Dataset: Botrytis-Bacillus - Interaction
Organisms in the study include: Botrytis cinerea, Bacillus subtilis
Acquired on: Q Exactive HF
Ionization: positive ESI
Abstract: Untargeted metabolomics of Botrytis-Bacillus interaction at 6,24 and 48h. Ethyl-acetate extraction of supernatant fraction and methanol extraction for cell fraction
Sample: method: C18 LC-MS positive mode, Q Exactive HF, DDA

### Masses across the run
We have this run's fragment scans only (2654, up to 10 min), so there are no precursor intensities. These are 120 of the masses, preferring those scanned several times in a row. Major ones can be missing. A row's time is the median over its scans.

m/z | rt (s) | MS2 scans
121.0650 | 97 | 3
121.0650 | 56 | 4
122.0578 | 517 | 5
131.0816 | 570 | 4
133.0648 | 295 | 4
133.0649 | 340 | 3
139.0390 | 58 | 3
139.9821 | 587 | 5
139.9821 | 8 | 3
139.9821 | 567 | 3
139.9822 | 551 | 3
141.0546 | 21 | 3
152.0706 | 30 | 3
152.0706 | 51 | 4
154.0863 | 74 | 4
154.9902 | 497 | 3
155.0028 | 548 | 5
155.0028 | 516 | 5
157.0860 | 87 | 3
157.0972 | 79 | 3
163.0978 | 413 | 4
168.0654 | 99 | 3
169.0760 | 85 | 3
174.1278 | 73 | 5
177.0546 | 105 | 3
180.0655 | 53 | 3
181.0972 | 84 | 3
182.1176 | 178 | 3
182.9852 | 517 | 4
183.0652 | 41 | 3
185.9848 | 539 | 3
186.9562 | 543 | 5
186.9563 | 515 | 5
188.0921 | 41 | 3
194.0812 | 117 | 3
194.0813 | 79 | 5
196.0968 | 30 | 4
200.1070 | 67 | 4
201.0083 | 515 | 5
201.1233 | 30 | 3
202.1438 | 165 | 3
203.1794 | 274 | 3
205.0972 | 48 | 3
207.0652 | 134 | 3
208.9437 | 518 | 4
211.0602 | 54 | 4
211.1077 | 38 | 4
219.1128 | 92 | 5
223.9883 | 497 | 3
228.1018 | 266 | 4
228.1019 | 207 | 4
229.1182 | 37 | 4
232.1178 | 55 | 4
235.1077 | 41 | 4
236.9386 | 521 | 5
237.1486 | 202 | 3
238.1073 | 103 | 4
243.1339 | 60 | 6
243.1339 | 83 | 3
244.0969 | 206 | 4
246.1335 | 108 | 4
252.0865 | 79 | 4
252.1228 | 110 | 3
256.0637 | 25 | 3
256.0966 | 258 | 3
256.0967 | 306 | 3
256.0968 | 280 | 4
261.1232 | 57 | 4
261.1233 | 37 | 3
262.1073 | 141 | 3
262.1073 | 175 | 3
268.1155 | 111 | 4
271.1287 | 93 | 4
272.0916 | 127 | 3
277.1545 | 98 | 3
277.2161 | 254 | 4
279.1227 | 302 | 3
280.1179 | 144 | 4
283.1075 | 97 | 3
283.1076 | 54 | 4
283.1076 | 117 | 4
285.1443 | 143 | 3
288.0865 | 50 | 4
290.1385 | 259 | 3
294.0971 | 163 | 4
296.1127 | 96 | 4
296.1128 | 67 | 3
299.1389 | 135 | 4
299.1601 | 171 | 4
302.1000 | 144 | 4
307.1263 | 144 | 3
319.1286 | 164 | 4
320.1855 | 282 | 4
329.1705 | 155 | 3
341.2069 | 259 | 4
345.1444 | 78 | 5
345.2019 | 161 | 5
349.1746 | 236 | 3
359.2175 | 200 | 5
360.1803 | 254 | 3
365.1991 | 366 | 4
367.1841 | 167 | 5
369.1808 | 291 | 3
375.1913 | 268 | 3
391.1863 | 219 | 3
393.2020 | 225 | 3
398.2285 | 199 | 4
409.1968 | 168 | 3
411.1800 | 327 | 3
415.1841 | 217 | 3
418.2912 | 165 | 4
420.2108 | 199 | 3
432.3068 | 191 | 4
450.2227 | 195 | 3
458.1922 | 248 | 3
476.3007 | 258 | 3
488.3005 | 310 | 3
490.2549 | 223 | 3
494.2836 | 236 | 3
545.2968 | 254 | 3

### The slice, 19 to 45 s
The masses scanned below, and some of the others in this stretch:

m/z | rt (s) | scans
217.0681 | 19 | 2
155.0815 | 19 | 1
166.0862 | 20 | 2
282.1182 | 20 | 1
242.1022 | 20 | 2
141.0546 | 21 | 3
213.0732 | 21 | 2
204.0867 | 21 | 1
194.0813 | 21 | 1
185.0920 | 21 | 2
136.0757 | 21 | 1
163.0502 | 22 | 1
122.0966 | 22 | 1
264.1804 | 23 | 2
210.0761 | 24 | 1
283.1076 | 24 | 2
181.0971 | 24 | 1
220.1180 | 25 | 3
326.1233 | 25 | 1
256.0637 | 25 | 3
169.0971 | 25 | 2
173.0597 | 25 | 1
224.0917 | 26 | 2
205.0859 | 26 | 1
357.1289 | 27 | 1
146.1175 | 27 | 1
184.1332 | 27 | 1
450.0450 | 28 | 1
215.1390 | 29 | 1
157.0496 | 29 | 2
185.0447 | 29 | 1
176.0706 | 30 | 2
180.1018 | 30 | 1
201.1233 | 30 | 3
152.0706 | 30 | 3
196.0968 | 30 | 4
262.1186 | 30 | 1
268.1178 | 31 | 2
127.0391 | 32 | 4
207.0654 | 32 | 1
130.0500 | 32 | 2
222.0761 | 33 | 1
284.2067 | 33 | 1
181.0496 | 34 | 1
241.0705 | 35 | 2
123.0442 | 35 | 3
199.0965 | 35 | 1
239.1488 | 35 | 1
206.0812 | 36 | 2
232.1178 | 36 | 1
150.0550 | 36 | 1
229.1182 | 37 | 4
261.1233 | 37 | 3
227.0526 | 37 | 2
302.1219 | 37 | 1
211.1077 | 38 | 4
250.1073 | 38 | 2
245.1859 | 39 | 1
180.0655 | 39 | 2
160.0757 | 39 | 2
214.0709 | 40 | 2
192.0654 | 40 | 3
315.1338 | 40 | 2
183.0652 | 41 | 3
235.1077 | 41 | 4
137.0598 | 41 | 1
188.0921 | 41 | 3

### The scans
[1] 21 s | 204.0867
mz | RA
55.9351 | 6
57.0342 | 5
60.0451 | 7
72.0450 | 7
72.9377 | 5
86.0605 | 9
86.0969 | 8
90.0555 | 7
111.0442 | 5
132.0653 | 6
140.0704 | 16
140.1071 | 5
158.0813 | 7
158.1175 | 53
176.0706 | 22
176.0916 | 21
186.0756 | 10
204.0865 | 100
Ion formula C8H14NO5+; adduct and structure open. Confidence 0.98.
Peaks:
- 57.0342 C3H5O+
- 60.0451 C2H6NO+
- 72.0450 C3H6NO+
- 86.0605 C4H8NO+
- 86.0969 C5H12N+
- 90.0555 C3H8NO2+
- 111.0442 C6H7O2+ (C2H7NO3 lost)
- 132.0653 C5H10NO3+ (C3H4O2 lost)
- 140.0704 C7H10NO2+ (CH2O2 + H2O lost)
- 158.0813 C7H12NO3+ (CH2O2 lost)
- 176.0916 C7H14NO4+ (CO lost)
- 186.0756 C8H12NO4+ (H2O lost)
- 204.0865 C8H14NO5+ (precursor)

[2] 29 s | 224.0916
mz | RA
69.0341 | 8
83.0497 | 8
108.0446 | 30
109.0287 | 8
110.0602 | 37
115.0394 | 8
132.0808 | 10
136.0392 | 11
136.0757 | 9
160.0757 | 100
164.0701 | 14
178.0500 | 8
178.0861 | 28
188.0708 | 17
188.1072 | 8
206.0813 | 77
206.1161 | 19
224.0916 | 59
C11H14NO4+; most likely C11H13NO4 as [M+H]+. No structure assigned. Confidence 0.71.
Peaks:
- 69.0341 C4H5O+
- 83.0497 C5H7O+
- 108.0446 C6H6NO+
- 109.0287 C6H5O2+
- 110.0602 C6H8NO+
- 115.0394 C5H7O3+
- 132.0808 C9H10N+ (C2H4O4 lost)
- 136.0392 C7H6NO2+ (C4H8O2 lost)
- 136.0757 C8H10NO+ (C3H4O3 lost)
- 160.0757 C10H10NO+ (CH2O2 + H2O lost)
- 164.0701 C9H10NO2+ (C2H4O2 lost)
- 178.0500 C9H8NO3+ (C2H6O lost)
- 178.0861 C10H12NO2+ (CH2O2 lost)
- 188.0708 C11H10NO2+ (2 H2O lost)
- 206.0813 C11H12NO3+ (H2O lost)
- 224.0916 C11H14NO4+ (precursor)

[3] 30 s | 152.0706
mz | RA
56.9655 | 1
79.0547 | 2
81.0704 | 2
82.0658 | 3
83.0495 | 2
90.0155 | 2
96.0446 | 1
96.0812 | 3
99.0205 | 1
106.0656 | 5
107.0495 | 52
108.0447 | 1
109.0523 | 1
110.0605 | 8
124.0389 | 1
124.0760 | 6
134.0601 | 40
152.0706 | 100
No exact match. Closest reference: 3,4-dihydroxyphenylglycol, OCC(O)c1ccc(O)c(O)c1 ([M+H-H2O]+ 153.0546), shifted by -0.9840 (+HN -O). 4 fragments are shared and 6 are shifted. That gives C8H10NO2+. Suggests O replaced by NH (such as acid to amide). Treat the relationship as a lead only.
Peaks:
- 79.0547 C6H7+ (C2H3NO2 lost)
- 81.0704 C6H9+ (C2HNO2 lost)
- 82.0658 C5H8N+ (C3H2O2 lost)
- 83.0495 C5H7O+ (C3H3NO lost)
- 96.0812 C6H10N+ (C2O2 lost)
- 106.0656 C7H8N+ (CH2O2 lost)
- 107.0495 C7H7O+ (CH3NO lost)
- 108.0447 C6H6NO+ (C2H4O lost)
- 110.0605 C6H8NO+ (C2H2O lost)
- 124.0760 C7H10NO+ (CO lost)
- 134.0601 C8H8NO+ (H2O lost)
- 152.0706 C8H10NO2+ (precursor)

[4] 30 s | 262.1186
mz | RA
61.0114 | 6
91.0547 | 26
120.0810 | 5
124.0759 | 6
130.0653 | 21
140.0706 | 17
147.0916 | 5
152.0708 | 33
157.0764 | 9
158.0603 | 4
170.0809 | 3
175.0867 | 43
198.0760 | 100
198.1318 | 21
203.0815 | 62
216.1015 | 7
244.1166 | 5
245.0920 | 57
C13H16N3O3+; most likely C13H15N3O3 as [M+H]+. No structure assigned. Confidence 0.79.
Peaks:
- 91.0547 C7H7+
- 120.0810 C8H10N+
- 124.0759 C7H10NO+
- 130.0653 C9H8N+
- 140.0706 C7H10NO2+
- 147.0916 C9H11N2+
- 152.0708 C8H10NO2+
- 157.0764 C10H9N2+
- 175.0867 C10H11N2O+ (C3H5NO2 lost)
- 203.0815 C11H11N2O2+ (C2H5NO lost)
- 245.0920 C13H13N2O3+ (NH3 lost)

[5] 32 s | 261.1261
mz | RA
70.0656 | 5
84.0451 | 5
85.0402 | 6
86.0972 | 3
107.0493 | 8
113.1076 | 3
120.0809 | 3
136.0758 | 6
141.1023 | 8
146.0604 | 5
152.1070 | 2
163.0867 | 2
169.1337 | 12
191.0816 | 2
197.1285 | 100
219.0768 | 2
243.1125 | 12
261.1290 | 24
C11H21N2O3S+; most likely C11H20N2O3S as [M+H]+. No structure assigned. Confidence 0.95. Likely class: Carboxylic acids and derivatives.
Peaks:
- 70.0656 C4H8N+
- 84.0451 C4H6NO+
- 85.0402 C3H5N2O+
- 107.0493 C7H7O+
- 136.0758 C8H10NO+
- 141.1023 C7H13N2O+
- 146.0604 C9H8NO+
- 169.1337 C9H17N2O+ (C2H4O2S lost)
- 197.1285 C10H17N2O2+ (CH4OS lost)
- 261.1290 C11H21N2O3S+ (precursor)

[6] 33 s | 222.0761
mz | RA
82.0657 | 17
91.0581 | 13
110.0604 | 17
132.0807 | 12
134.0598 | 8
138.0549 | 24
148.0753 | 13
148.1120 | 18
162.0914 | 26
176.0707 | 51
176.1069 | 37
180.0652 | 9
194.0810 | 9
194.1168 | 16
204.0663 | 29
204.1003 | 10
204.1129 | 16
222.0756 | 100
Ion formula C11H12NO4+; adduct and structure open. Confidence 1.00.
Peaks:
- 82.0657 C5H8N+
- 110.0604 C6H8NO+
- 132.0807 C9H10N+ (C2H2O4 lost)
- 134.0598 C8H8NO+ (C3H4O3 lost)
- 138.0549 C7H8NO2+ (C4H4O2 lost)
- 148.0753 C9H10NO+ (C2H2O3 lost)
- 176.0707 C10H10NO2+ (CH2O2 lost)
- 180.0652 C9H10NO3+ (C2H2O lost)
- 194.0810 C10H12NO3+ (CO lost)
- 204.0663 C11H10NO3+ (H2O lost)
- 222.0756 C11H12NO4+ (precursor)

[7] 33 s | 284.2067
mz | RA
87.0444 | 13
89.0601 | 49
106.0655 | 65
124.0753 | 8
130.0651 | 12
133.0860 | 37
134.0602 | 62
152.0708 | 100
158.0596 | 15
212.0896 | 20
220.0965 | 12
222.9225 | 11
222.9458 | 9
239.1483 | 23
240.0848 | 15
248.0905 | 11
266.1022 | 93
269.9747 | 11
Tentative composition C12H30NO6+. The call may need more than this one scan.

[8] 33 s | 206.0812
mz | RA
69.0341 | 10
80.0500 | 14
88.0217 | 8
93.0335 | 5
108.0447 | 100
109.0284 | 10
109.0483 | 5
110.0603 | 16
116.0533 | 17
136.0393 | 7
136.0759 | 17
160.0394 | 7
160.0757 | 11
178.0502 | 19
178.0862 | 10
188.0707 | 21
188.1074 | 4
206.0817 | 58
Ion formula C11H12NO3+; adduct and structure open. Confidence 0.99.
Peaks:
- 69.0341 C4H5O+
- 80.0500 C5H6N+
- 93.0335 C6H5O+
- 108.0447 C6H6NO+ (C5H6O2 lost)
- 109.0284 C6H5O2+ (C5H7NO lost)
- 110.0603 C6H8NO+ (C5H4O2 lost)
- 136.0393 C7H6NO2+ (C4H6O lost)
- 136.0759 C8H10NO+ (C3H2O2 lost)
- 160.0394 C9H6NO2+ (C2H6O lost)
- 160.0757 C10H10NO+ (CH2O2 lost)
- 178.0502 C9H8NO3+ (C2H4 lost)
- 178.0862 C10H12NO2+ (CO lost)
- 188.0707 C11H10NO2+ (H2O lost)
- 206.0817 C11H12NO3+ (precursor)

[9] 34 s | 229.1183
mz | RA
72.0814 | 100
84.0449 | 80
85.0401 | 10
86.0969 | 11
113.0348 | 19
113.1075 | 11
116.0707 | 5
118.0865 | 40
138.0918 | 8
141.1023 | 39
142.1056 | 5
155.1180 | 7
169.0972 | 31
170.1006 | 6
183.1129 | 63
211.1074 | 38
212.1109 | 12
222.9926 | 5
Ion formula C10H17N2O4+; adduct and structure open. Confidence 1.00.
Ranked candidates for C10H16N2O4 [M+H]+:
- Pyroglutamylvaline, CC(C)C(NC(=O)C1CCC(=O)N1)C(=O)O: 0.29
- 3-(3,6-dioxo-5-propan-2-ylpiperazin-2-yl)propanoic acid, CC(C)C1NC(=O)C(CCC(=O)O)NC1=O: 0.07
- something else: 0.64
Peaks:
- 72.0814 C4H10N+
- 84.0449 C4H6NO+
- 85.0401 C3H5N2O+
- 86.0969 C5H12N+
- 113.0348 C4H5N2O2+
- 113.1075 C6H13N2+
- 116.0707 C5H10NO2+
- 118.0865 C5H12NO2+
- 138.0918 C8H12NO+ (C2H5NO3 lost)
- 141.1023 C7H13N2O+ (C3H4O3 lost)
- 155.1180 C8H15N2O+ (C2H2O3 lost)
- 169.0972 C8H13N2O2+ (C2H4O2 lost)
- 183.1129 C9H15N2O2+ (CH2O2 lost)
- 211.1074 C10H15N2O3+ (H2O lost)

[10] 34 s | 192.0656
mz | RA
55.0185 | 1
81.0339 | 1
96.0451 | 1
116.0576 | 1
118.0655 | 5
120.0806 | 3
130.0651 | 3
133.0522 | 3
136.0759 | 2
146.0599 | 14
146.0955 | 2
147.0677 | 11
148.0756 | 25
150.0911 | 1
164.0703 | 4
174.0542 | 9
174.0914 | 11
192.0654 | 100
Ion formula C10H10NO3+; adduct and structure open. Confidence 1.00.
Peaks:
- 55.0185 C3H3O+
- 81.0339 C5H5O+
- 96.0451 C5H6NO+ (C5H4O2 lost)
- 118.0655 C8H8N+ (C2H2O3 lost)
- 120.0806 C8H10N+ (C2O3 lost)
- 130.0651 C9H8N+ (CH2O3 lost)
- 133.0522 C8H7NO+•
- 136.0759 C8H10NO+ (C2O2 lost)
- 146.0599 C9H8NO+ (CH2O2 lost)
- 147.0677 C9H9NO+•
- 148.0756 C9H10NO+ (CO2 lost)
- 164.0703 C9H10NO2+ (CO lost)
- 192.0654 C10H10NO3+ (precursor)

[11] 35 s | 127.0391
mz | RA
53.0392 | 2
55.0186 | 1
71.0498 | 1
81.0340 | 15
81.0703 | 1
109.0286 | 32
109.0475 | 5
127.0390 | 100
Ion formula C6H7O3+; adduct and structure open. Confidence 1.00.
Peaks:
- 53.0392 C4H5+ (C2H2O3 lost)
- 81.0340 C5H5O+ (CH2O2 lost)
- 109.0286 C6H5O2+ (H2O lost)
- 127.0390 C6H7O3+ (precursor)

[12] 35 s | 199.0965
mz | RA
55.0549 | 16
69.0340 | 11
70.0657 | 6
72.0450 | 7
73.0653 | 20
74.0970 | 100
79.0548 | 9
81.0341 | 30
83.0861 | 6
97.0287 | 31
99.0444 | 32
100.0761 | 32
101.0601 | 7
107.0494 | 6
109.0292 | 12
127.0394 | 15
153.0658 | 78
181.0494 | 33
Ion formula C10H15O4+; adduct and structure open. Much of the strong signal is not assigned to this ion.

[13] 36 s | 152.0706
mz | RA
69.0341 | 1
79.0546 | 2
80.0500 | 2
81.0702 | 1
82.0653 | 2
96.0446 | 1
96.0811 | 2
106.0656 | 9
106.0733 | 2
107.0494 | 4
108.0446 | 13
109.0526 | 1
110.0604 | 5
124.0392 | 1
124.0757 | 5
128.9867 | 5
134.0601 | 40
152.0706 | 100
Ion formula C8H10NO2+; adduct and structure open. May be an in-source fragment. Confidence 1.00.
Peaks:
- 79.0546 C6H7+ (C2H3NO2 lost)
- 80.0500 C5H6N+ (C3H4O2 lost)
- 82.0653 C5H8N+ (C3H2O2 lost)
- 96.0811 C6H10N+ (C2O2 lost)
- 106.0656 C7H8N+ (CH2O2 lost)
- 107.0494 C7H7O+ (CH3NO lost)
- 108.0446 C6H6NO+ (C2H4O lost)
- 110.0604 C6H8NO+ (C2H2O lost)
- 124.0757 C7H10NO+ (CO lost)
- 134.0601 C8H8NO+ (H2O lost)
- 152.0706 C8H10NO2+ (precursor)

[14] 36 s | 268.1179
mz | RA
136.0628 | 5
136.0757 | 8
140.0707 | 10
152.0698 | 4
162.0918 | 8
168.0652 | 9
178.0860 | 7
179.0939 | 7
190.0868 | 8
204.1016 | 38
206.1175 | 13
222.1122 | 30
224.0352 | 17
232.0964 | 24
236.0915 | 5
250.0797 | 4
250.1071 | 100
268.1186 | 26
C13H18NO5+; most likely C13H17NO5 as [M+H]+. No structure assigned. Confidence 0.93.
Peaks:
- 136.0757 C8H10NO+
- 140.0707 C7H10NO2+
- 162.0918 C10H12NO+
- 168.0652 C8H10NO3+
- 178.0860 C10H12NO2+ (C3H6O3 lost)
- 190.0868 C11H12NO2+ (C2H6O3 lost)
- 204.1016 C12H14NO2+ (CH2O2 + H2O lost)
- 206.1175 C12H16NO2+ (CH2O3 lost)
- 222.1122 C12H16NO3+ (CH2O2 lost)
- 232.0964 C13H14NO3+ (2 H2O lost)
- 236.0915 C12H14NO4+ (CH4O lost)
- 250.1071 C13H16NO4+ (H2O lost)
- 268.1186 C13H18NO5+ (precursor)

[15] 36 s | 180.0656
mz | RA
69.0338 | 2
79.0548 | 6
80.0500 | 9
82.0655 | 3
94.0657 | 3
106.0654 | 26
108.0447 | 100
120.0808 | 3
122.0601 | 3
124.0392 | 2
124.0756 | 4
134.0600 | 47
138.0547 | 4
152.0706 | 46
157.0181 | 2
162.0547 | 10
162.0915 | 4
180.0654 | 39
Ion formula C9H10NO3+; adduct and structure open. Confidence 1.00.
Peaks:
- 79.0548 C6H7+
- 80.0500 C5H6N+
- 106.0654 C7H8N+ (C2H2O3 lost)
- 108.0447 C6H6NO+ (C3H4O2 lost)
- 124.0756 C7H10NO+ (C2O2 lost)
- 134.0600 C8H8NO+ (CH2O2 lost)
- 152.0706 C8H10NO2+ (CO lost)
- 162.0547 C9H8NO2+ (H2O lost)
- 180.0654 C9H10NO3+ (precursor)

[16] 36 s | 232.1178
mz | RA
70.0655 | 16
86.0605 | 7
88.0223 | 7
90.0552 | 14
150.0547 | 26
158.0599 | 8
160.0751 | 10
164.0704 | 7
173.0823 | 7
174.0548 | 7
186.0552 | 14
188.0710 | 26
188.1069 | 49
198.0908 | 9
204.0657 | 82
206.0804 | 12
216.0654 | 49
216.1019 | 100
Ion formula C10H18NO5+; adduct and structure open. A better scan would help confirm this. Much of the strong signal is not assigned to this ion.

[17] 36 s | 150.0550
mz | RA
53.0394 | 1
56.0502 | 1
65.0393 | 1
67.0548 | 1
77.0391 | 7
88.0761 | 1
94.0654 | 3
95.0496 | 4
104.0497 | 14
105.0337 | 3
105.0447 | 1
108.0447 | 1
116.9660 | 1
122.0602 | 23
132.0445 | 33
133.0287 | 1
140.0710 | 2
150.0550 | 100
Ion formula C8H8NO2+; adduct and structure open. Confidence 1.00.
Peaks:
- 77.0391 C6H5+ (C2H3NO2 lost)
- 94.0654 C6H8N+ (C2O2 lost)
- 95.0496 C6H7O+ (C2HNO lost)
- 104.0497 C7H6N+ (CH2O2 lost)
- 105.0337 C7H5O+ (CH3NO lost)
- 108.0447 C6H6NO+ (C2H2O lost)
- 122.0602 C7H8NO+ (CO lost)
- 132.0445 C8H6NO+ (H2O lost)
- 150.0550 C8H8NO2+ (precursor)

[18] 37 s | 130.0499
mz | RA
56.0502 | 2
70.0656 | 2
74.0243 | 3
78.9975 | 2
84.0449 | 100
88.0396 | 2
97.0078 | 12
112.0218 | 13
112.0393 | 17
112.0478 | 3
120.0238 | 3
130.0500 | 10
C5H8NO3+; most likely C5H7NO3 as [M+H]+. No structure assigned. Confidence 0.96.
Ranked candidates for C5H7NO3 [M+H]+:
- Pyroglutamic acid, O=C1CCC(C(=O)O)N1: 0.18
- 2-(3-oxoaziridin-2-yl)propanoic acid, CC(C(=O)O)C1NC1=O: 0.04
- something else: 0.78
Peaks:
- 84.0449 C4H6NO+ (CH2O2 lost)
- 112.0393 C5H6NO2+ (H2O lost)
- 130.0500 C5H8NO3+ (precursor)

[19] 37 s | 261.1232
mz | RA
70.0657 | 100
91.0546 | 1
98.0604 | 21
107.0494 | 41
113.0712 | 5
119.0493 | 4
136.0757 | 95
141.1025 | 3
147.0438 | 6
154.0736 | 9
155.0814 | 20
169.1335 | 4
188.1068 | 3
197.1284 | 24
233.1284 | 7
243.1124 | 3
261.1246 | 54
Putatively cyclo(tyrosyl-prolyl) (C14H16N2O3, [M+H]+): O=C1C(Cc2ccc(O)cc2)N=C(O)C2CCCN12.
Peaks:
- 70.0657 C4H8N+ pyrrolinium (proline/pyrrolidine immonium)
- 98.0604 C5H8NO+
- 107.0494 C7H7O+ hydroxybenzyl
- 113.0712 C5H9N2O+
- 119.0493 C8H7O+
- 136.0757 C8H10NO+ tyrosine immonium
- 147.0438 C9H7O2+
- 155.0814 C7H11N2O2+ (*C1N=C(O)C2CCCN2C1=O)
- 188.1068 C12H14NO+ (C2H3NO2 lost)
- 233.1284 C13H17N2O2+ (CO lost)
- 261.1246 C14H17N2O3+ (precursor)

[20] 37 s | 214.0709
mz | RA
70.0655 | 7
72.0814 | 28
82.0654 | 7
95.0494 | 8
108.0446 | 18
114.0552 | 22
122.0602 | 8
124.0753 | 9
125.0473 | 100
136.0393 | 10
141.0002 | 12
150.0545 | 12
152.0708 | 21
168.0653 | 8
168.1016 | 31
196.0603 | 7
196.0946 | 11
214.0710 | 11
C9H12NO5+; most likely C9H11NO5 as [M+H]+. No structure assigned. Confidence 0.96.
Ranked candidates for C9H11NO5 [M+H]+:
- 2-(3,4-dihydroxyanilino)-3-hydroxypropanoic acid, O=C(O)C(CO)Nc1ccc(O)c(O)c1 (in silico): 0.13
- something else: 0.87
Peaks:
- 70.0655 C4H8N+
- 82.0654 C5H8N+
- 95.0494 C6H7O+
- 108.0446 C6H6NO+
- 114.0552 C5H8NO2+
- 122.0602 C7H8NO+ (C2H4O4 lost)
- 124.0753 C7H10NO+ (C2H2O4 lost)
- 125.0473 C6H7NO2+•
- 136.0393 C7H6NO2+ (C2H6O3 lost)
- 150.0545 C8H8NO2+ (CH2O2 + H2O lost)
- 152.0708 C8H10NO2+ (CH2O3 lost)
- 168.0653 C8H10NO3+ (CH2O2 lost)
- 196.0603 C9H10NO4+ (H2O lost)
- 214.0710 C9H12NO5+ (precursor)

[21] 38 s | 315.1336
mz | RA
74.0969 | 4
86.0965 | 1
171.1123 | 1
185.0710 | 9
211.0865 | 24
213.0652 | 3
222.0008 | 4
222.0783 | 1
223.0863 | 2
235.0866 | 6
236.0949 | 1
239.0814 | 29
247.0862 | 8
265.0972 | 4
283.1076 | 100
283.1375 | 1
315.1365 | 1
C17H19N2O4+; most likely C17H18N2O4 as [M+H]+. No structure assigned. Confidence 0.99.
Ranked candidates for C17H18N2O4 [M+H]+:
- COC(CC(=O)c1nccc2c1[nH]c1ccccc12)C(O)CO (in silico): 0.18
- something else: 0.82
Peaks:
- 74.0969 C4H12N+
- 185.0710 C11H9N2O+
- 211.0865 C13H11N2O+
- 235.0866 C15H11N2O+
- 239.0814 C14H11N2O2+ (C3H8O2 lost)
- 247.0862 C16H11N2O+
- 265.0972 C16H13N2O2+
- 283.1076 C16H15N2O3+ (CH4O lost)
- 315.1365 C17H19N2O4+ (precursor)

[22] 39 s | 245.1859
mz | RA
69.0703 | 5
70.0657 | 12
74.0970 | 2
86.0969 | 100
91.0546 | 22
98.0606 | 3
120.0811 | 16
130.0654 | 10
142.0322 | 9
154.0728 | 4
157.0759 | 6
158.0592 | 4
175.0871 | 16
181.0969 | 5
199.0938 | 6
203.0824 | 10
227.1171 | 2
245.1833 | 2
C12H25N2O3+; most likely C12H24N2O3 as [M+H]+. No structure assigned. Confidence 0.94.
Peaks:
- 69.0703 C5H9+
- 70.0657 C4H8N+
- 86.0969 C5H12N+
- 91.0546 C7H7+
- 120.0811 C8H10N+
- 130.0654 C9H8N+

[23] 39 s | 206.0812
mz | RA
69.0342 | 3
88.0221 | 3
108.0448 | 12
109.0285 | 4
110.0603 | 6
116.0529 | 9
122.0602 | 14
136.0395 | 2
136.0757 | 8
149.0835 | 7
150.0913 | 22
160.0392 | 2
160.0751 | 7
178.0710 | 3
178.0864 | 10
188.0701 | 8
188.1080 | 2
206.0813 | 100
Ion formula C11H12NO3+; adduct and structure open. Confidence 0.99.
Peaks:
- 69.0342 C4H5O+
- 108.0448 C6H6NO+ (C5H6O2 lost)
- 109.0285 C6H5O2+ (C5H7NO lost)
- 110.0603 C6H8NO+ (C5H4O2 lost)
- 122.0602 C7H8NO+ (C4H4O2 lost)
- 136.0395 C7H6NO2+ (C4H6O lost)
- 136.0757 C8H10NO+ (C3H2O2 lost)
- 149.0835 C9H11NO+•
- 150.0913 C9H12NO+ (C2O2 lost)
- 160.0392 C9H6NO2+ (C2H6O lost)
- 160.0751 C10H10NO+ (CH2O2 lost)
- 178.0864 C10H12NO2+ (CO lost)
- 188.0701 C11H10NO2+ (H2O lost)
- 206.0813 C11H12NO3+ (precursor)

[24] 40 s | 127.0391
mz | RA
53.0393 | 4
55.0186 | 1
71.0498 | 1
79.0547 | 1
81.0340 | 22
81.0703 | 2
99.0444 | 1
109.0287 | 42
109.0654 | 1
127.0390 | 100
Ion formula C6H7O3+; adduct and structure open. Confidence 1.00.
Peaks:
- 53.0393 C4H5+ (C2H2O3 lost)
- 81.0340 C5H5O+ (CH2O2 lost)
- 109.0287 C6H5O2+ (H2O lost)
- 127.0390 C6H7O3+ (precursor)

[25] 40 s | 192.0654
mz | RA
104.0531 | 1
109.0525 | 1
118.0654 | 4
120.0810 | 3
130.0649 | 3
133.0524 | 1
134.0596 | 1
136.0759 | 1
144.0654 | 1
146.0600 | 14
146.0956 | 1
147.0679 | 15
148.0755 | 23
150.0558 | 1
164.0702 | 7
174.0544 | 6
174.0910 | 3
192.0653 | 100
C10H10NO3+; most likely C10H9NO3 as [M+H]+. No structure assigned. Confidence 0.95.
Peaks:
- 118.0654 C8H8N+ (C2H2O3 lost)
- 120.0810 C8H10N+ (C2O3 lost)
- 130.0649 C9H8N+ (CH2O3 lost)
- 134.0596 C8H8NO+ (C2H2O2 lost)
- 136.0759 C8H10NO+ (C2O2 lost)
- 146.0600 C9H8NO+ (CH2O2 lost)
- 147.0679 C9H9NO+•
- 148.0755 C9H10NO+ (CO2 lost)
- 164.0702 C9H10NO2+ (CO lost)
- 174.0544 C10H8NO2+ (H2O lost)
- 192.0653 C10H10NO3+ (precursor)

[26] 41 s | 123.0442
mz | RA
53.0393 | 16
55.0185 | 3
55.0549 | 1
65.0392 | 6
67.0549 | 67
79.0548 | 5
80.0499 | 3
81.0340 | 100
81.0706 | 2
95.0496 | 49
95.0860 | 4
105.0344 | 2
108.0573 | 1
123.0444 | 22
Ion formula C7H7O2+; adduct and structure open. Confidence 1.00.
Peaks:
- 53.0393 C4H5+ (C3H2O2 lost)
- 65.0392 C5H5+ (C2H2O2 lost)
- 67.0549 C5H7+ (C2O2 lost)
- 79.0548 C6H7+ (CO2 lost)
- 81.0340 C5H5O+ (C2H2O lost)
- 95.0496 C6H7O+ (CO lost)
- 123.0444 C7H7O2+ (precursor)

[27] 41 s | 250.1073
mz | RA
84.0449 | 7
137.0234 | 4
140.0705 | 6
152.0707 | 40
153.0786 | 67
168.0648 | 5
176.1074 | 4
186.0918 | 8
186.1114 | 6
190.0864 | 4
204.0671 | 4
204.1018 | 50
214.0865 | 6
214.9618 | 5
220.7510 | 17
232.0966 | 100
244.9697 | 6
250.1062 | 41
C13H16NO4+; most likely C13H15NO4 as [M+H]+. No structure assigned. Confidence 0.74.
Peaks:
- 84.0449 C4H6NO+
- 140.0705 C7H10NO2+
- 152.0707 C8H10NO2+ (C5H6O2 lost)
- 153.0786 C8H11NO2+•
- 176.1074 C11H14NO+ (C2H2O3 lost)
- 186.0918 C12H12NO+ (CH2O2 + H2O lost)
- 204.1018 C12H14NO2+ (CH2O2 lost)
- 214.0865 C13H12NO2+ (2 H2O lost)
- 232.0966 C13H14NO3+ (H2O lost)
- 250.1062 C13H16NO4+ (precursor)

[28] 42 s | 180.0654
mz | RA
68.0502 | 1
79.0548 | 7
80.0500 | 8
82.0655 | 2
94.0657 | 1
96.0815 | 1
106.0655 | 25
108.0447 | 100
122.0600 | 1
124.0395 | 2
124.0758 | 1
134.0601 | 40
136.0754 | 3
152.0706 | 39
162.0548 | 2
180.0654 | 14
Ion formula C9H10NO3+; adduct and structure open. Confidence 1.00.
Ranked candidates:
- 2-[2-formyl-5-(hydroxymethyl)pyrrol-1-yl]propanoic acid, CC(C(=O)O)n1c(C=O)ccc1CO as [M+H-H2O]+ (in silico): 0.17
- CC1C(=O)OCc2ccc(C=O)n21 as [M+H]+: 0.04
- something else: 0.79
Peaks:
- 79.0548 C6H7+
- 80.0500 C5H6N+
- 106.0655 C7H8N+ (C2H2O3 lost)
- 108.0447 C6H6NO+ (C3H4O2 lost)
- 134.0601 C8H8NO+ (CH2O2 lost)
- 152.0706 C8H10NO2+ (CO lost)
- 180.0654 C9H10NO3+ (precursor)

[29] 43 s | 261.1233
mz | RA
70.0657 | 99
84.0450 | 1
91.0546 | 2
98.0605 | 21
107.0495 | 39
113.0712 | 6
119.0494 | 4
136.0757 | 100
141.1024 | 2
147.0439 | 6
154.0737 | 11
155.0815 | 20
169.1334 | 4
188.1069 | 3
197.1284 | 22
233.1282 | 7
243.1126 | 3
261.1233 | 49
Level 2: cyclo(tyrosyl-prolyl) | C14H16N2O3 | [M+H]+ | O=C1C(Cc2ccc(O)cc2)N=C(O)C2CCCN12 A positional isomer or stereoisomer could give the same spectrum.
Peaks:
- 70.0657 C4H8N+ pyrrolinium (proline/pyrrolidine immonium)
- 98.0605 C5H8NO+
- 107.0495 C7H7O+ hydroxybenzyl
- 113.0712 C5H9N2O+
- 119.0494 C8H7O+
- 136.0757 C8H10NO+ tyrosine immonium
- 147.0439 C9H7O2+
- 154.0737 C7H10N2O2+•
- 155.0815 C7H11N2O2+ (*C1N=C(O)C2CCCN2C1=O)
- 188.1069 C12H14NO+ (C2H3NO2 lost)
- 233.1282 C13H17N2O2+ (CO lost)
- 261.1233 C14H17N2O3+ (precursor)

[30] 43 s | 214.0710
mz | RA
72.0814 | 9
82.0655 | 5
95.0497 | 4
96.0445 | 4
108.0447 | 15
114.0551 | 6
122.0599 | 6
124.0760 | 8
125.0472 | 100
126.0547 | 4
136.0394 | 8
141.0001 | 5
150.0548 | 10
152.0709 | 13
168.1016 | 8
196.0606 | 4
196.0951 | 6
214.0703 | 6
C9H12NO5+; most likely C9H11NO5 as [M+H]+. No structure assigned. Confidence 0.96.
Ranked candidates for C9H11NO5 [M+H]+:
- 2-(3,4-dihydroxyanilino)-3-hydroxypropanoic acid, O=C(O)C(CO)Nc1ccc(O)c(O)c1 (in silico): 0.13
- something else: 0.87
Peaks:
- 82.0655 C5H8N+
- 96.0445 C5H6NO+
- 108.0447 C6H6NO+
- 114.0551 C5H8NO2+
- 122.0599 C7H8NO+ (C2H4O4 lost)
- 124.0760 C7H10NO+ (C2H2O4 lost)
- 125.0472 C6H7NO2+•
- 136.0394 C7H6NO2+ (C2H6O3 lost)
- 150.0548 C8H8NO2+ (CH2O2 + H2O lost)
- 152.0709 C8H10NO2+ (CH2O3 lost)
- 214.0703 C9H12NO5+ (precursor)

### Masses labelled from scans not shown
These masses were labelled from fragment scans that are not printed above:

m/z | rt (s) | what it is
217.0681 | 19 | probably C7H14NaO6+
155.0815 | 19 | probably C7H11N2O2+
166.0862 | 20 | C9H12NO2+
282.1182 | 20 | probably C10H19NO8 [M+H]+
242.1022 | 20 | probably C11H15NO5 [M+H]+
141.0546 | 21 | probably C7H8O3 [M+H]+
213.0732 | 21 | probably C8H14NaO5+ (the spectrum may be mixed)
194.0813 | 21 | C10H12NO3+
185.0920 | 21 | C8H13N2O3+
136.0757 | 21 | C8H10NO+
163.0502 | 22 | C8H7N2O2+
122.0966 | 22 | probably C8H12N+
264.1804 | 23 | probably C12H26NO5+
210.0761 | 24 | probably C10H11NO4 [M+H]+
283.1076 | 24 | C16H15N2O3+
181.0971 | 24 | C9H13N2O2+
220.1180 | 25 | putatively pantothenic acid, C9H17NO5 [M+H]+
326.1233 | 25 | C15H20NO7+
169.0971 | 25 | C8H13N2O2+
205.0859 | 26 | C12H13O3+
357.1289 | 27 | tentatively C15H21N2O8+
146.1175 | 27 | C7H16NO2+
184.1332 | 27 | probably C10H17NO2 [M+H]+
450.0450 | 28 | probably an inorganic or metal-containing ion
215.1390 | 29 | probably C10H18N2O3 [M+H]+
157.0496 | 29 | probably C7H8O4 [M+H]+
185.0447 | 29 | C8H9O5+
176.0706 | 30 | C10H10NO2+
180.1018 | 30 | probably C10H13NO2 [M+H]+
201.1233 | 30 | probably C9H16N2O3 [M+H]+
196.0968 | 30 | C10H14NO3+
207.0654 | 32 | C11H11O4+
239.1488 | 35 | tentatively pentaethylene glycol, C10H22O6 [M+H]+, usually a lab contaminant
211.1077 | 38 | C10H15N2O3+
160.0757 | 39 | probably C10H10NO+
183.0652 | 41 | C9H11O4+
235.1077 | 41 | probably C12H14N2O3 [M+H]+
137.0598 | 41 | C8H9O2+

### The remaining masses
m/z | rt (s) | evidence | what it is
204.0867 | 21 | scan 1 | C8H14NO5+
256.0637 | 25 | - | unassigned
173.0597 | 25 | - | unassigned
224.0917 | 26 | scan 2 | probably C11H13NO4 [M+H]+
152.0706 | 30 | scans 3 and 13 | C8H10NO2+
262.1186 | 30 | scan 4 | probably C13H15N3O3 [M+H]+
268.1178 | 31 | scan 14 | probably C13H17NO5 [M+H]+
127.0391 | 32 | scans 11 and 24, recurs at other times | C6H7O3+ (perhaps background, or a peak's tail)
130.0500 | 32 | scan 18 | probably C5H7NO3 [M+H]+
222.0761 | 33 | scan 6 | C11H12NO4+
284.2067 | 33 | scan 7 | tentatively C12H30NO6+
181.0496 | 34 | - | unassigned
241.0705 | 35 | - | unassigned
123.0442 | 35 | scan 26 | C7H7O2+
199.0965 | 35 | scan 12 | probably C10H15O4+ (the spectrum may be mixed)
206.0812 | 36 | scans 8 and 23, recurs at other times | C11H12NO3+ (perhaps background, or a peak's tail)
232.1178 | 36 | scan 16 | probably C10H18NO5+ (the spectrum may be mixed)
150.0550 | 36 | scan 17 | C8H8NO2+
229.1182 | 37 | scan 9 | C10H17N2O4+
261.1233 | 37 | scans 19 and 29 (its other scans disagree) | putatively cyclo(tyrosyl-prolyl), C14H16N2O3 [M+H]+
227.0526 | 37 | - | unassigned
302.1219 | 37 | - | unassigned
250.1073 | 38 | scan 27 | probably C13H15NO4 [M+H]+
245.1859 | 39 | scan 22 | probably C12H24N2O3 [M+H]+
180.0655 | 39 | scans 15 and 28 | C9H10NO3+
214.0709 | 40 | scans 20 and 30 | probably C9H11NO5 [M+H]+
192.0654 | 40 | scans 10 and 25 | probably C10H9NO3 [M+H]+
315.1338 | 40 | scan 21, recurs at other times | probably C17H18N2O4 [M+H]+ (perhaps background, or a peak's tail)
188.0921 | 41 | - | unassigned